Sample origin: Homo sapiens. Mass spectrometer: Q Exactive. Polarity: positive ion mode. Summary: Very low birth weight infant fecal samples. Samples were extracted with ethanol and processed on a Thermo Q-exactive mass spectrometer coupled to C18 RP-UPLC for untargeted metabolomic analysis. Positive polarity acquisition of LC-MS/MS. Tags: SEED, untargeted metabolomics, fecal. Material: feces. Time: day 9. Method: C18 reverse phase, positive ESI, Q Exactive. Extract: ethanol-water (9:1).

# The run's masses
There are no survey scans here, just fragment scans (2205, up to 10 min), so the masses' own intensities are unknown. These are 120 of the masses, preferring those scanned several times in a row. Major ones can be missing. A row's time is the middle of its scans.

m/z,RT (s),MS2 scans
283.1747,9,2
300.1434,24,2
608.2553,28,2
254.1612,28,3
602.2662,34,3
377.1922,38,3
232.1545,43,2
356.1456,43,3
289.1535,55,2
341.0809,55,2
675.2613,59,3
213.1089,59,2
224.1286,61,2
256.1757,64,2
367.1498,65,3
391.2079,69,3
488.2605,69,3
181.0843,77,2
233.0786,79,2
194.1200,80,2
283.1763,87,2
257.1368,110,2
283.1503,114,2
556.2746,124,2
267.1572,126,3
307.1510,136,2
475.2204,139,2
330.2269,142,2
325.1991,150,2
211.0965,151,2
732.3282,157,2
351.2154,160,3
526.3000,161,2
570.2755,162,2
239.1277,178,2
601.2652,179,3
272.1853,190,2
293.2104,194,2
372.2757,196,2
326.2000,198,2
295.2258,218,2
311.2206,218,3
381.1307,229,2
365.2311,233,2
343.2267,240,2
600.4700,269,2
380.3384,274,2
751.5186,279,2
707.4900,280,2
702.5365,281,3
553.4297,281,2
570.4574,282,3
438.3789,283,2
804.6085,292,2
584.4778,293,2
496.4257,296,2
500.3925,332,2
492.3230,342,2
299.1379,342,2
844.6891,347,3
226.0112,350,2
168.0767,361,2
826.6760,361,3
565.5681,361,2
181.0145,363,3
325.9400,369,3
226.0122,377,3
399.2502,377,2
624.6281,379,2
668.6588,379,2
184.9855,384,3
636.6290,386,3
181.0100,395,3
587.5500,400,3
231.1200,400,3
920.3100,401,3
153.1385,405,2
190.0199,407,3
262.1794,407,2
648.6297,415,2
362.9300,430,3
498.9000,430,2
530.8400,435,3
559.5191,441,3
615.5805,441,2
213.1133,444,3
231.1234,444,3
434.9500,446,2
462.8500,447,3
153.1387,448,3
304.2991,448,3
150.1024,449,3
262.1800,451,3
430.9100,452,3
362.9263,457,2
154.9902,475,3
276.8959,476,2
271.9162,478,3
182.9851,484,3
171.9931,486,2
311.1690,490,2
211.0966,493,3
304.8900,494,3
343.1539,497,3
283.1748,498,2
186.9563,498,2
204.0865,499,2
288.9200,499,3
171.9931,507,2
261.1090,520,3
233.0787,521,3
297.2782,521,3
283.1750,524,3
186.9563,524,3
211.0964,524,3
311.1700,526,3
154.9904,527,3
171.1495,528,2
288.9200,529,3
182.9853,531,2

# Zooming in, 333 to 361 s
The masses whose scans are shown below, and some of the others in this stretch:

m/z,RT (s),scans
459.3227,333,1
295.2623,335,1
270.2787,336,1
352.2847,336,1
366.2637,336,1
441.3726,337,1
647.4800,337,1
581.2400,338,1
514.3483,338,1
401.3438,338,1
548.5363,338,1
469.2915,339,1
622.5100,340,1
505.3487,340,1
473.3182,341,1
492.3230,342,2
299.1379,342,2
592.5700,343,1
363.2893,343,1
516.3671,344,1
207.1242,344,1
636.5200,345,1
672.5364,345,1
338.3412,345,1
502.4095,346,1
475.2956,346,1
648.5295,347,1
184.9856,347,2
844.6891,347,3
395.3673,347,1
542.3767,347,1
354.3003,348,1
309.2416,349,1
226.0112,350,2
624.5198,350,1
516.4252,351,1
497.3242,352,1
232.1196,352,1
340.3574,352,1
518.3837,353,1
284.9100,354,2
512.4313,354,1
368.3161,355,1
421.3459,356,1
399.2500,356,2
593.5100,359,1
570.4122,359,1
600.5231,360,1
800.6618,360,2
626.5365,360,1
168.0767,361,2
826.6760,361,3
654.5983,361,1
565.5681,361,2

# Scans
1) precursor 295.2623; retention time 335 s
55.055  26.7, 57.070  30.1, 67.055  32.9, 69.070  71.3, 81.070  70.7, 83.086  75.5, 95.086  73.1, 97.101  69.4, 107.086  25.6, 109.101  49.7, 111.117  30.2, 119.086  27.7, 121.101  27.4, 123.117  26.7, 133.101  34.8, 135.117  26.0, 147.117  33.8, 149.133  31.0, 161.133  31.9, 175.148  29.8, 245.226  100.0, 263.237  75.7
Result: C19H35O2+; most likely C19H34O2 as [M+H]+. No structure assigned. Class: Fatty Acyls.
Annotated peaks:
263.237 = C18H31O+ (loss of CH4O)
245.226 = C18H29+
161.133 = C12H17+
149.133 = C11H17+
147.117 = C11H15+
135.117 = C10H15+
133.101 = C10H13+
123.117 = C9H15+
121.101 = C9H13+
119.086 = C9H11+
111.117 = C8H15+
109.101 = C8H13+
107.086 = C8H11+
97.101 = C7H13+
95.086 = C7H11+
83.086 = C6H11+
81.070 = C6H9+
69.070 = C5H9+
67.055 = C5H7+
57.070 = C4H9+
55.055 = C4H7+

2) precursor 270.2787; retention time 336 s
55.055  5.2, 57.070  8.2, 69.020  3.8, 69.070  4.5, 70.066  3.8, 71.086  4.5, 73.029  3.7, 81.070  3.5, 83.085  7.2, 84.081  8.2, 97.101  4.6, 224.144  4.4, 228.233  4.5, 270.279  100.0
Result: Ion formula C17H36NO+; adduct and structure open.
Annotated peaks:
270.279 = precursor
228.233 = C14H30NO+ (loss of C3H6)
97.101 = C7H13+
84.081 = C5H10N+
83.085 = C6H11+
81.070 = C6H9+
71.086 = C5H11+
70.066 = C4H8N+
69.070 = C5H9+
57.070 = C4H9+
55.055 = C4H7+

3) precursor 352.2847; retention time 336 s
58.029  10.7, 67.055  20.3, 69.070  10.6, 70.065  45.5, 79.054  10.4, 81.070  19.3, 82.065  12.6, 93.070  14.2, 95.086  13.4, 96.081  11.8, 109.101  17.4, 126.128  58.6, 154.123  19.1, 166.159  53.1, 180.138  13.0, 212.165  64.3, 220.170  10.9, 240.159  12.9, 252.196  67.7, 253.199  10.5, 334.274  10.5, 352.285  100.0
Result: Ion formula C21H38NO3+; adduct and structure open.
Annotated peaks:
352.285 = precursor
334.274 = C21H36NO2+ (loss of H2O)
252.196 = C15H26NO2+
240.159 = C13H22NO3+
220.170 = C14H22NO+
212.165 = C12H22NO2+
180.138 = C11H18NO+
166.159 = C11H20N+
154.123 = C9H16NO+
126.128 = C8H16N+
109.101 = C8H13+
96.081 = C6H10N+
95.086 = C7H11+
93.070 = C7H9+
82.065 = C5H8N+
81.070 = C6H9+
79.054 = C6H7+
70.065 = C4H8N+
69.070 = C5H9+
67.055 = C5H7+
58.029 = C2H4NO+

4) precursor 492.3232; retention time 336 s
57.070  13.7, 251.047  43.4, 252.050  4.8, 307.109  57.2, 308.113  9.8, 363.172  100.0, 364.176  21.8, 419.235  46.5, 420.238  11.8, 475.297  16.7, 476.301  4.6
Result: Tentatively bis(2,4-ditert-butylphenyl) hydrogen phosphate, CC(C)(C)c1ccc(OP(=O)(O)Oc2ccc(C(C)(C)C)cc2C(C)(C)C)c(C(C)(C)C)c1 (C28H43O4P, [M+NH4]+). Class: Organic phosphoric acids and derivatives.
Ranked candidates for C28H43O4P [M+NH4]+:
bis(2,4-ditert-butylphenyl) hydrogen phosphate, CC(C)(C)c1ccc(OP(=O)(O)Oc2ccc(C(C)(C)C)cc2C(C)(C)C)c(C(C)(C)C)c1 64%
bis(2,6-ditert-butylphenyl) hydrogen phosphate, CC(C)(C)c1cccc(C(C)(C)C)c1OP(=O)(O)Oc1c(C(C)(C)C)cccc1C(C)(C)C 4%
bis(3,5-ditert-butylphenyl) hydrogen phosphate, CC(C)(C)c1cc(OP(=O)(O)Oc2cc(C(C)(C)C)cc(C(C)(C)C)c2)cc(C(C)(C)C)c1 3%
none of these 29%
Annotated peaks:
475.297 = C28H44O4P+ (loss of NH3)
419.235 = C24H36O4P+ (loss of C4H11N)
363.172 = C20H28O4P+
307.109 = C16H20O4P+
251.047 = C12H12O4P+
57.070 = C4H9+

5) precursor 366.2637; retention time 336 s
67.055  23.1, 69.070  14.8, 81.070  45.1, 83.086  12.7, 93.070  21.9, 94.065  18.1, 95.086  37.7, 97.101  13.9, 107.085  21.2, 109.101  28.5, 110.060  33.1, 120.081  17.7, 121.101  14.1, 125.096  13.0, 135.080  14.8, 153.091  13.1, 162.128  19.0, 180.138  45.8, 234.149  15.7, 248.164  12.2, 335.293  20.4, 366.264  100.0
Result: Ion formula C21H36NO4+; adduct and structure open.
Annotated peaks:
366.264 = precursor
248.164 = C15H22NO2+
234.149 = C14H20NO2+
180.138 = C11H18NO+
162.128 = C11H16N+
153.091 = C9H13O2+
135.080 = C9H11O+
125.096 = C8H13O+
121.101 = C9H13+
120.081 = C8H10N+
110.060 = C6H8NO+
109.101 = C8H13+
107.085 = C8H11+
97.101 = C7H13+
95.086 = C7H11+
94.065 = C6H8N+
93.070 = C7H9+
83.086 = C6H11+
81.070 = C6H9+
69.070 = C5H9+
67.055 = C5H7+

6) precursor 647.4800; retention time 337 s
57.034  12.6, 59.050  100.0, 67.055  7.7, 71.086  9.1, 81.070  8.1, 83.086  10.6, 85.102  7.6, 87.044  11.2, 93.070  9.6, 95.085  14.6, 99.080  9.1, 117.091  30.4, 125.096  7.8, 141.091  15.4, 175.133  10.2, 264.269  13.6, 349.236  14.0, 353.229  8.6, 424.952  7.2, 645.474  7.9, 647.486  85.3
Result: Fragments with one fitting formula: 95.085 C7H11+, 93.070 C7H9+, 87.044 C4H7O2+, 85.102 C6H13+, 83.086 C6H11+, 81.070 C6H9+, 71.086 C5H11+, 67.055 C5H7+, 59.050 C3H7O+, 57.034 C3H5O+.

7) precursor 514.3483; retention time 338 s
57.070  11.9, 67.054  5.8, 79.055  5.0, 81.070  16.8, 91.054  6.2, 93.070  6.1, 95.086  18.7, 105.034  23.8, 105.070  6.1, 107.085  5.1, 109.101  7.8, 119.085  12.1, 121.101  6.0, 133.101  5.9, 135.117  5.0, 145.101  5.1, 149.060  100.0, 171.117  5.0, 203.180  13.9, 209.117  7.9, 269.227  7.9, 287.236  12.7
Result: Fragments with one fitting formula: 171.117 C13H15+, 145.101 C11H13+, 133.101 C10H13+, 121.101 C9H13+, 119.085 C9H11+, 109.101 C8H13+, 107.085 C8H11+, 105.070 C8H9+, 95.086 C7H11+, 93.070 C7H9+, 91.054 C7H7+, 81.070 C6H9+, 67.054 C5H7+, 57.070 C4H9+. Tentative formulas, best first: C26H48N3O7+ 0.10.

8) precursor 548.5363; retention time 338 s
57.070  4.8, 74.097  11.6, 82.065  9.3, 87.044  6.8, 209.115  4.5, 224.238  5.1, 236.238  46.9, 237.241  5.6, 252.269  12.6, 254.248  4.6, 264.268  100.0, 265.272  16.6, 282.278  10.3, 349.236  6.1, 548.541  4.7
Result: A weak lead: Cer 36:1;O2, C36H71NO3, [M+H-H2O]+.
Annotated peaks:
548.541 = precursor
282.278 = C18H36NO+
264.268 = C18H34N+
254.248 = C16H32NO+
252.269 = C17H34N+
236.238 = C16H30N+
224.238 = C15H30N+
87.044 = C4H7O2+
82.065 = C5H8N+
74.097 = C4H12N+
57.070 = C4H9+

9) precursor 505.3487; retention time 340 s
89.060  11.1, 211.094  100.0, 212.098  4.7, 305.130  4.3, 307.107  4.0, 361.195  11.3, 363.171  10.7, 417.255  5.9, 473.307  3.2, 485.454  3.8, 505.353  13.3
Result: C28H50NaO6+; most likely C28H50O6 as [M+Na]+. No structure assigned. This ion alone may not settle the call.
Annotated peaks:
505.353 = precursor
211.094 = C9H16NaO4+

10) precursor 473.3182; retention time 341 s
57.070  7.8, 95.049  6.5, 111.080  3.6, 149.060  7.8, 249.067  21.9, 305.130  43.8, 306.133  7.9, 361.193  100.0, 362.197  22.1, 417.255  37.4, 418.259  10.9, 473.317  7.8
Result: C29H46O3P+; most likely C29H45O3P as [M+H]+. No structure assigned. Class: Benzene and substituted derivatives.
Ranked candidates for C29H45O3P [M+H]+:
CC(C)(C)c1ccc(OP(C)(=O)Oc2ccc(C(C)(C)C)cc2C(C)(C)C)c(C(C)(C)C)c1 25%
bis(2,4-ditert-butylphenyl) methyl phosphite, COP(Oc1ccc(C(C)(C)C)cc1C(C)(C)C)Oc1ccc(C(C)(C)C)cc1C(C)(C)C 14%
Cc1cc(C(C)(C)C)c(OP(O)Oc2ccc(C(C)(C)C)cc2C(C)(C)C)c(C(C)(C)C)c1 11%
none of these 50%
Annotated peaks:
473.317 = precursor
417.255 = C25H38O3P+ (loss of C4H8)
361.193 = C21H30O3P+
305.130 = C17H22O3P+
249.067 = C13H14O3P+
57.070 = C4H9+

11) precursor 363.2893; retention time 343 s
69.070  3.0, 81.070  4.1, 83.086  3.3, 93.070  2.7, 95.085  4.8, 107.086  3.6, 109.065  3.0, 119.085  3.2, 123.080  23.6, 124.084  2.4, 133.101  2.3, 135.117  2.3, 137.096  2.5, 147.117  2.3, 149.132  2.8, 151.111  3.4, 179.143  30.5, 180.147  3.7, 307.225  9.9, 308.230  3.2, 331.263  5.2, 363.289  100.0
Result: Tentatively methyl 11-(3,4-dimethyl-5-pentylfuran-2-yl)undec-10-enoate, CCCCCc1oc(C=CCCCCCCCCC(=O)OC)c(C)c1C or a related isomer (C23H38O3, [M+H]+). Class: Fatty Acyls.
Annotated peaks:
363.289 = precursor
331.263 = C22H35O2+ (loss of CH4O)
307.225 = C19H31O3+ (loss of C4H8)
179.143 = C12H19O+
151.111 = C10H15O+
149.132 = C11H17+
147.117 = C11H15+
137.096 = C9H13O+
135.117 = C10H15+
133.101 = C10H13+
123.080 = C8H11O+
119.085 = C9H11+
109.065 = C7H9O+
107.086 = C8H11+
95.085 = C7H11+
93.070 = C7H9+
83.086 = C6H11+
81.070 = C6H9+
69.070 = C5H9+

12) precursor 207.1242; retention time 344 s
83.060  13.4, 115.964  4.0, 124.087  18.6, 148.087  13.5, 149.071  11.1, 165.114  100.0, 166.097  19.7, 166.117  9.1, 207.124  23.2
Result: C10H15N4O+; most likely C10H14N4O as [M+H]+. No structure assigned.
Annotated peaks:
207.124 = precursor
166.097 = C8H12N3O+ (loss of C2H3N)
165.114 = C8H13N4+ (loss of C2H2O)
149.071 = C8H9N2O+ (loss of C2H6N2)
148.087 = C8H10N3+ (loss of C2H5NO)
124.087 = C6H10N3+ (loss of C4H5NO)
83.060 = C4H7N2+

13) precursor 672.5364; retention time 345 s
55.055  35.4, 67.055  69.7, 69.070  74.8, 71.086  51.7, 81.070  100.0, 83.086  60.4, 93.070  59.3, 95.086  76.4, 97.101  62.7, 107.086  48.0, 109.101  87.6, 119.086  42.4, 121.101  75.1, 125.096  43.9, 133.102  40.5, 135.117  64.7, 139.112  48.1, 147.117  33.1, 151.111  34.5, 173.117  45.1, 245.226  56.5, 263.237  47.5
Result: Tentative composition C38H74NO8+. This scan alone may not settle the call.
Annotated peaks:
263.237 = C18H31O+
245.226 = C18H29+
173.117 = C9H17O3+
151.111 = C10H15O+
147.117 = C11H15+
139.112 = C9H15O+
135.117 = C10H15+
133.102 = C10H13+
125.096 = C8H13O+
121.101 = C9H13+
119.086 = C9H11+
109.101 = C8H13+
107.086 = C8H11+
97.101 = C7H13+
95.086 = C7H11+
93.070 = C7H9+
83.086 = C6H11+
81.070 = C6H9+
71.086 = C5H11+
69.070 = C5H9+
67.055 = C5H7+
55.055 = C4H7+

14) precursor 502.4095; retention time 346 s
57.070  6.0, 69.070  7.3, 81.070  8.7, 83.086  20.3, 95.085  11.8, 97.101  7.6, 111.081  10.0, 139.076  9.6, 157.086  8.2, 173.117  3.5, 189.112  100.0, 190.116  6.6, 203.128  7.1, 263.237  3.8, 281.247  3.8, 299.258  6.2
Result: C28H56NO6+; most likely C28H52O6 as [M+NH4]+. No structure assigned. Class: Fatty Acyls.
Annotated peaks:
299.258 = C18H35O3+
203.128 = C10H19O4+
189.112 = C9H17O4+
157.086 = C8H13O3+
139.076 = C8H11O2+
111.081 = C7H11O+
97.101 = C7H13+
95.085 = C7H11+
83.086 = C6H11+
81.070 = C6H9+
69.070 = C5H9+
57.070 = C4H9+

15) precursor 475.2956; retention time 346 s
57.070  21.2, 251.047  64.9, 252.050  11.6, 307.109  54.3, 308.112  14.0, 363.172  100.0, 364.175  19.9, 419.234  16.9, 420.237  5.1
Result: Appears at about the same time as scan 4, and together they fit one molecule, C28H43O4P, as [M+NH4]+ there and [M+H]+ here. The ion is then C28H44O4P+.
Annotated peaks:
419.234 = C24H36O4P+ (loss of C4H8)
363.172 = C20H28O4P+
307.109 = C16H20O4P+
251.047 = C12H12O4P+
57.070 = C4H9+

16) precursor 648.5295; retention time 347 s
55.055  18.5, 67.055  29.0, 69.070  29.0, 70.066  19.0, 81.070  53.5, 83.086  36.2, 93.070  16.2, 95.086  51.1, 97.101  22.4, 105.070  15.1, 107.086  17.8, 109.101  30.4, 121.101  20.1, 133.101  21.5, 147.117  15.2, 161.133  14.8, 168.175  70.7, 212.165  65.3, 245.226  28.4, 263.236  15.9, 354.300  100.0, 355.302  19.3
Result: Fragments with one fitting formula: 168.175 C11H22N+, 161.133 C12H17+, 147.117 C11H15+, 133.101 C10H13+, 121.101 C9H13+, 109.101 C8H13+, 107.086 C8H11+, 105.070 C8H9+, 97.101 C7H13+, 95.086 C7H11+, 93.070 C7H9+, 83.086 C6H11+, 81.070 C6H9+, 70.066 C4H8N+, 69.070 C5H9+, 67.055 C5H7+, 55.055 C4H7+. Possible markers: 70.066 (proline immonium).

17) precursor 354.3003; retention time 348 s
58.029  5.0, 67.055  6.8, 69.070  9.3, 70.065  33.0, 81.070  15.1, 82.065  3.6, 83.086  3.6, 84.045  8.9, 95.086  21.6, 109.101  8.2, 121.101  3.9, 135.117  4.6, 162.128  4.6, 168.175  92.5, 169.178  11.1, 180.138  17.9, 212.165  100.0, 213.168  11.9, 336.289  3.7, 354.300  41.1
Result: Ion formula C21H40NO3+; adduct and structure open.
Annotated peaks:
354.300 = precursor
212.165 = C12H22NO2+
180.138 = C11H18NO+
168.175 = C11H22N+
162.128 = C11H16N+
135.117 = C10H15+
109.101 = C8H13+
95.086 = C7H11+
84.045 = C4H6NO+
81.070 = C6H9+
70.065 = C4H8N+
69.070 = C5H9+
67.055 = C5H7+
58.029 = C2H4NO+

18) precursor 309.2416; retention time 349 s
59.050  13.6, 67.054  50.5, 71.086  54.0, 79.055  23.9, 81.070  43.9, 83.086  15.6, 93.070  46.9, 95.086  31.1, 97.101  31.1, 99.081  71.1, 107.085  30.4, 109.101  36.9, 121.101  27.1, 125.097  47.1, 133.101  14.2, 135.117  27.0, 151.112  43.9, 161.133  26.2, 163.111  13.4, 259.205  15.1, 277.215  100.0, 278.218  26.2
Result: Ion formula C19H33O3+; adduct and structure open.
Annotated peaks:
277.215 = C18H29O2+ (loss of CH4O)
259.205 = C18H27O+
163.111 = C11H15O+
161.133 = C12H17+
151.112 = C10H15O+
135.117 = C10H15+
133.101 = C10H13+
125.097 = C8H13O+
121.101 = C9H13+
109.101 = C8H13+
107.085 = C8H11+
99.081 = C6H11O+
97.101 = C7H13+
95.086 = C7H11+
93.070 = C7H9+
83.086 = C6H11+
81.070 = C6H9+
79.055 = C6H7+
71.086 = C5H11+
67.054 = C5H7+
59.050 = C3H7O+

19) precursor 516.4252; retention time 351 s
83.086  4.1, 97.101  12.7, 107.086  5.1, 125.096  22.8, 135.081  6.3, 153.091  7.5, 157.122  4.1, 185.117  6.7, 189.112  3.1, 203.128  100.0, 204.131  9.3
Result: C29H58NO6+; most likely C29H54O6 as [M+NH4]+. No structure assigned. Class: Fatty Acyls.
Annotated peaks:
203.128 = C10H19O4+
185.117 = C10H17O3+
157.122 = C9H17O2+
153.091 = C9H13O2+
135.081 = C9H11O+
125.096 = C8H13O+
107.086 = C8H11+
97.101 = C7H13+
83.086 = C6H11+

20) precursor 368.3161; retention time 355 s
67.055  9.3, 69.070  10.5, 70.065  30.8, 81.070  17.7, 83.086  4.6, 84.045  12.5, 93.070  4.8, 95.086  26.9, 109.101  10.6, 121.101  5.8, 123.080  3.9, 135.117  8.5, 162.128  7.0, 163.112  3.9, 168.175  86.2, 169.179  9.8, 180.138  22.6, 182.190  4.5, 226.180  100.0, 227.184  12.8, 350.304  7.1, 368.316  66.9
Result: Tentative composition C22H42NO3+.
Annotated peaks:
368.316 = precursor
350.304 = C22H40NO2+ (loss of H2O)
226.180 = C13H24NO2+
182.190 = C12H24N+
180.138 = C11H18NO+
168.175 = C11H22N+
162.128 = C11H16N+
135.117 = C10H15+
121.101 = C9H13+
109.101 = C8H13+
95.086 = C7H11+
93.070 = C7H9+
84.045 = C4H6NO+
83.086 = C6H11+
81.070 = C6H9+
70.065 = C4H8N+
69.070 = C5H9+
67.055 = C5H7+

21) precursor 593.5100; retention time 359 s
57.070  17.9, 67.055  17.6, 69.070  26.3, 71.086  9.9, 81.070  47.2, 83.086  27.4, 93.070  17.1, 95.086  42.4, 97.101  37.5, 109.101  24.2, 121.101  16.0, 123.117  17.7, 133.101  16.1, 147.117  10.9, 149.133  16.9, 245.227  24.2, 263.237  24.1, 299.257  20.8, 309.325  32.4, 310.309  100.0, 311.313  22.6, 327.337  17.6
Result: Tentative composition C37H69O5+.
Annotated peaks:
299.257 = C18H35O3+
263.237 = C18H31O+
245.227 = C18H29+
149.133 = C11H17+
147.117 = C11H15+
133.101 = C10H13+
123.117 = C9H15+
121.101 = C9H13+
109.101 = C8H13+
97.101 = C7H13+
95.086 = C7H11+
93.070 = C7H9+
83.086 = C6H11+
81.070 = C6H9+
71.086 = C5H11+
69.070 = C5H9+
67.055 = C5H7+
57.070 = C4H9+

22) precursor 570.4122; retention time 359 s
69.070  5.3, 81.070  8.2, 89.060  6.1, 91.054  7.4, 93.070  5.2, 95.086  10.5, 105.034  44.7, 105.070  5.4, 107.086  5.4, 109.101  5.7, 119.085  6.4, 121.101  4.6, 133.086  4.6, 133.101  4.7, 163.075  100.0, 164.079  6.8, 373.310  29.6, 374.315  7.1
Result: Fragments with one fitting formula: 119.085 C9H11+, 109.101 C8H13+, 107.086 C8H11+, 105.070 C8H9+, 95.086 C7H11+, 93.070 C7H9+, 91.054 C7H7+, 89.060 C4H9O2+, 81.070 C6H9+, 69.070 C5H9+.

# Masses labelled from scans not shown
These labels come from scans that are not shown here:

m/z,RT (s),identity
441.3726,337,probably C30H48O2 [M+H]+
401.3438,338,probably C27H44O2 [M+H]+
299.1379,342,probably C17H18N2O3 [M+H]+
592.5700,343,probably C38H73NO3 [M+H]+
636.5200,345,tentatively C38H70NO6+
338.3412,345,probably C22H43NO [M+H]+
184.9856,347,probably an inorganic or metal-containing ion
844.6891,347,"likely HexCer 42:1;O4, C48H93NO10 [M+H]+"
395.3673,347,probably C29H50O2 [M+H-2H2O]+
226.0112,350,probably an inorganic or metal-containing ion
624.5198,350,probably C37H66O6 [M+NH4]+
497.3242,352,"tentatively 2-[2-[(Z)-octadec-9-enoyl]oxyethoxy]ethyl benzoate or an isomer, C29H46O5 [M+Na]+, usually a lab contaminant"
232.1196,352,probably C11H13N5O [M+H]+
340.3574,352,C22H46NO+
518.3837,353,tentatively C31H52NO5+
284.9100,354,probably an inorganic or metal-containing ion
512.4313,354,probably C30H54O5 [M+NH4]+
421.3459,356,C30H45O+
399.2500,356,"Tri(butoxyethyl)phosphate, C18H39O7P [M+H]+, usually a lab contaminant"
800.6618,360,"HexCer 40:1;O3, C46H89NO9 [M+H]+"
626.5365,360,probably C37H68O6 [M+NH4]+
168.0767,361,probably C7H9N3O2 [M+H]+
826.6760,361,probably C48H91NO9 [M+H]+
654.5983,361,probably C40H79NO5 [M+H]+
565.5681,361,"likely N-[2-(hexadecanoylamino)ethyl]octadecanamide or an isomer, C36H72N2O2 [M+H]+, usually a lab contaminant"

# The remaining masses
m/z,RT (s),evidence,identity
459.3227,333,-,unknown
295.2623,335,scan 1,probably C19H34O2 [M+H]+
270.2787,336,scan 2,C17H36NO+
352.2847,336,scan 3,C21H38NO3+
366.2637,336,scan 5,C21H36NO4+
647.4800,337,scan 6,unknown
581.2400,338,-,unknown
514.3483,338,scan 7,unknown
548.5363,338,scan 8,"tentatively Cer 36:1;O2, C36H71NO3 [M+H-H2O]+"
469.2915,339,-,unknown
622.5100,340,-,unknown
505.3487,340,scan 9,probably C28H50O6 [M+Na]+
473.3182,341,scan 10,probably C29H45O3P [M+H]+
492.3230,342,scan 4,"tentatively bis(2,4-ditert-butylphenyl) hydrogen phosphate, C28H43O4P [M+NH4]+, usually a lab contaminant"
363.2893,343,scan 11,"tentatively methyl 11-(3,4-dimethyl-5-pentylfuran-2-yl)undec-10-enoate or an isomer, C23H38O3 [M+H]+"
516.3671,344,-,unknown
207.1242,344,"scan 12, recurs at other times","probably C10H14N4O [M+H]+ (perhaps background, or a peak's tail)"
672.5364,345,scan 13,tentatively C38H74NO8+
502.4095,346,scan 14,probably C28H52O6 [M+NH4]+
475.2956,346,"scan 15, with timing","probably [M+H]+ of the molecule that gives 492.3230 (C28H43O4P), usually a lab contaminant"
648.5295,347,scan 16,unknown
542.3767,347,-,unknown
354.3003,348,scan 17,C21H40NO3+
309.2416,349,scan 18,C19H33O3+
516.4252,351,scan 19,probably C29H54O6 [M+NH4]+
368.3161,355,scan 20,tentatively C22H42NO3+
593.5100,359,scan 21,tentatively C37H69O5+
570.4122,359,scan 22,unknown
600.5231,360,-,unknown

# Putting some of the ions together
- At 342 s, 2 masses probably come from one molecule, tentatively bis(2,4-ditert-butylphenyl) hydrogen phosphate (C28H43O4P), usually a lab contaminant: 492.3230 [M+NH4]+ and 475.2956 [M+H]+.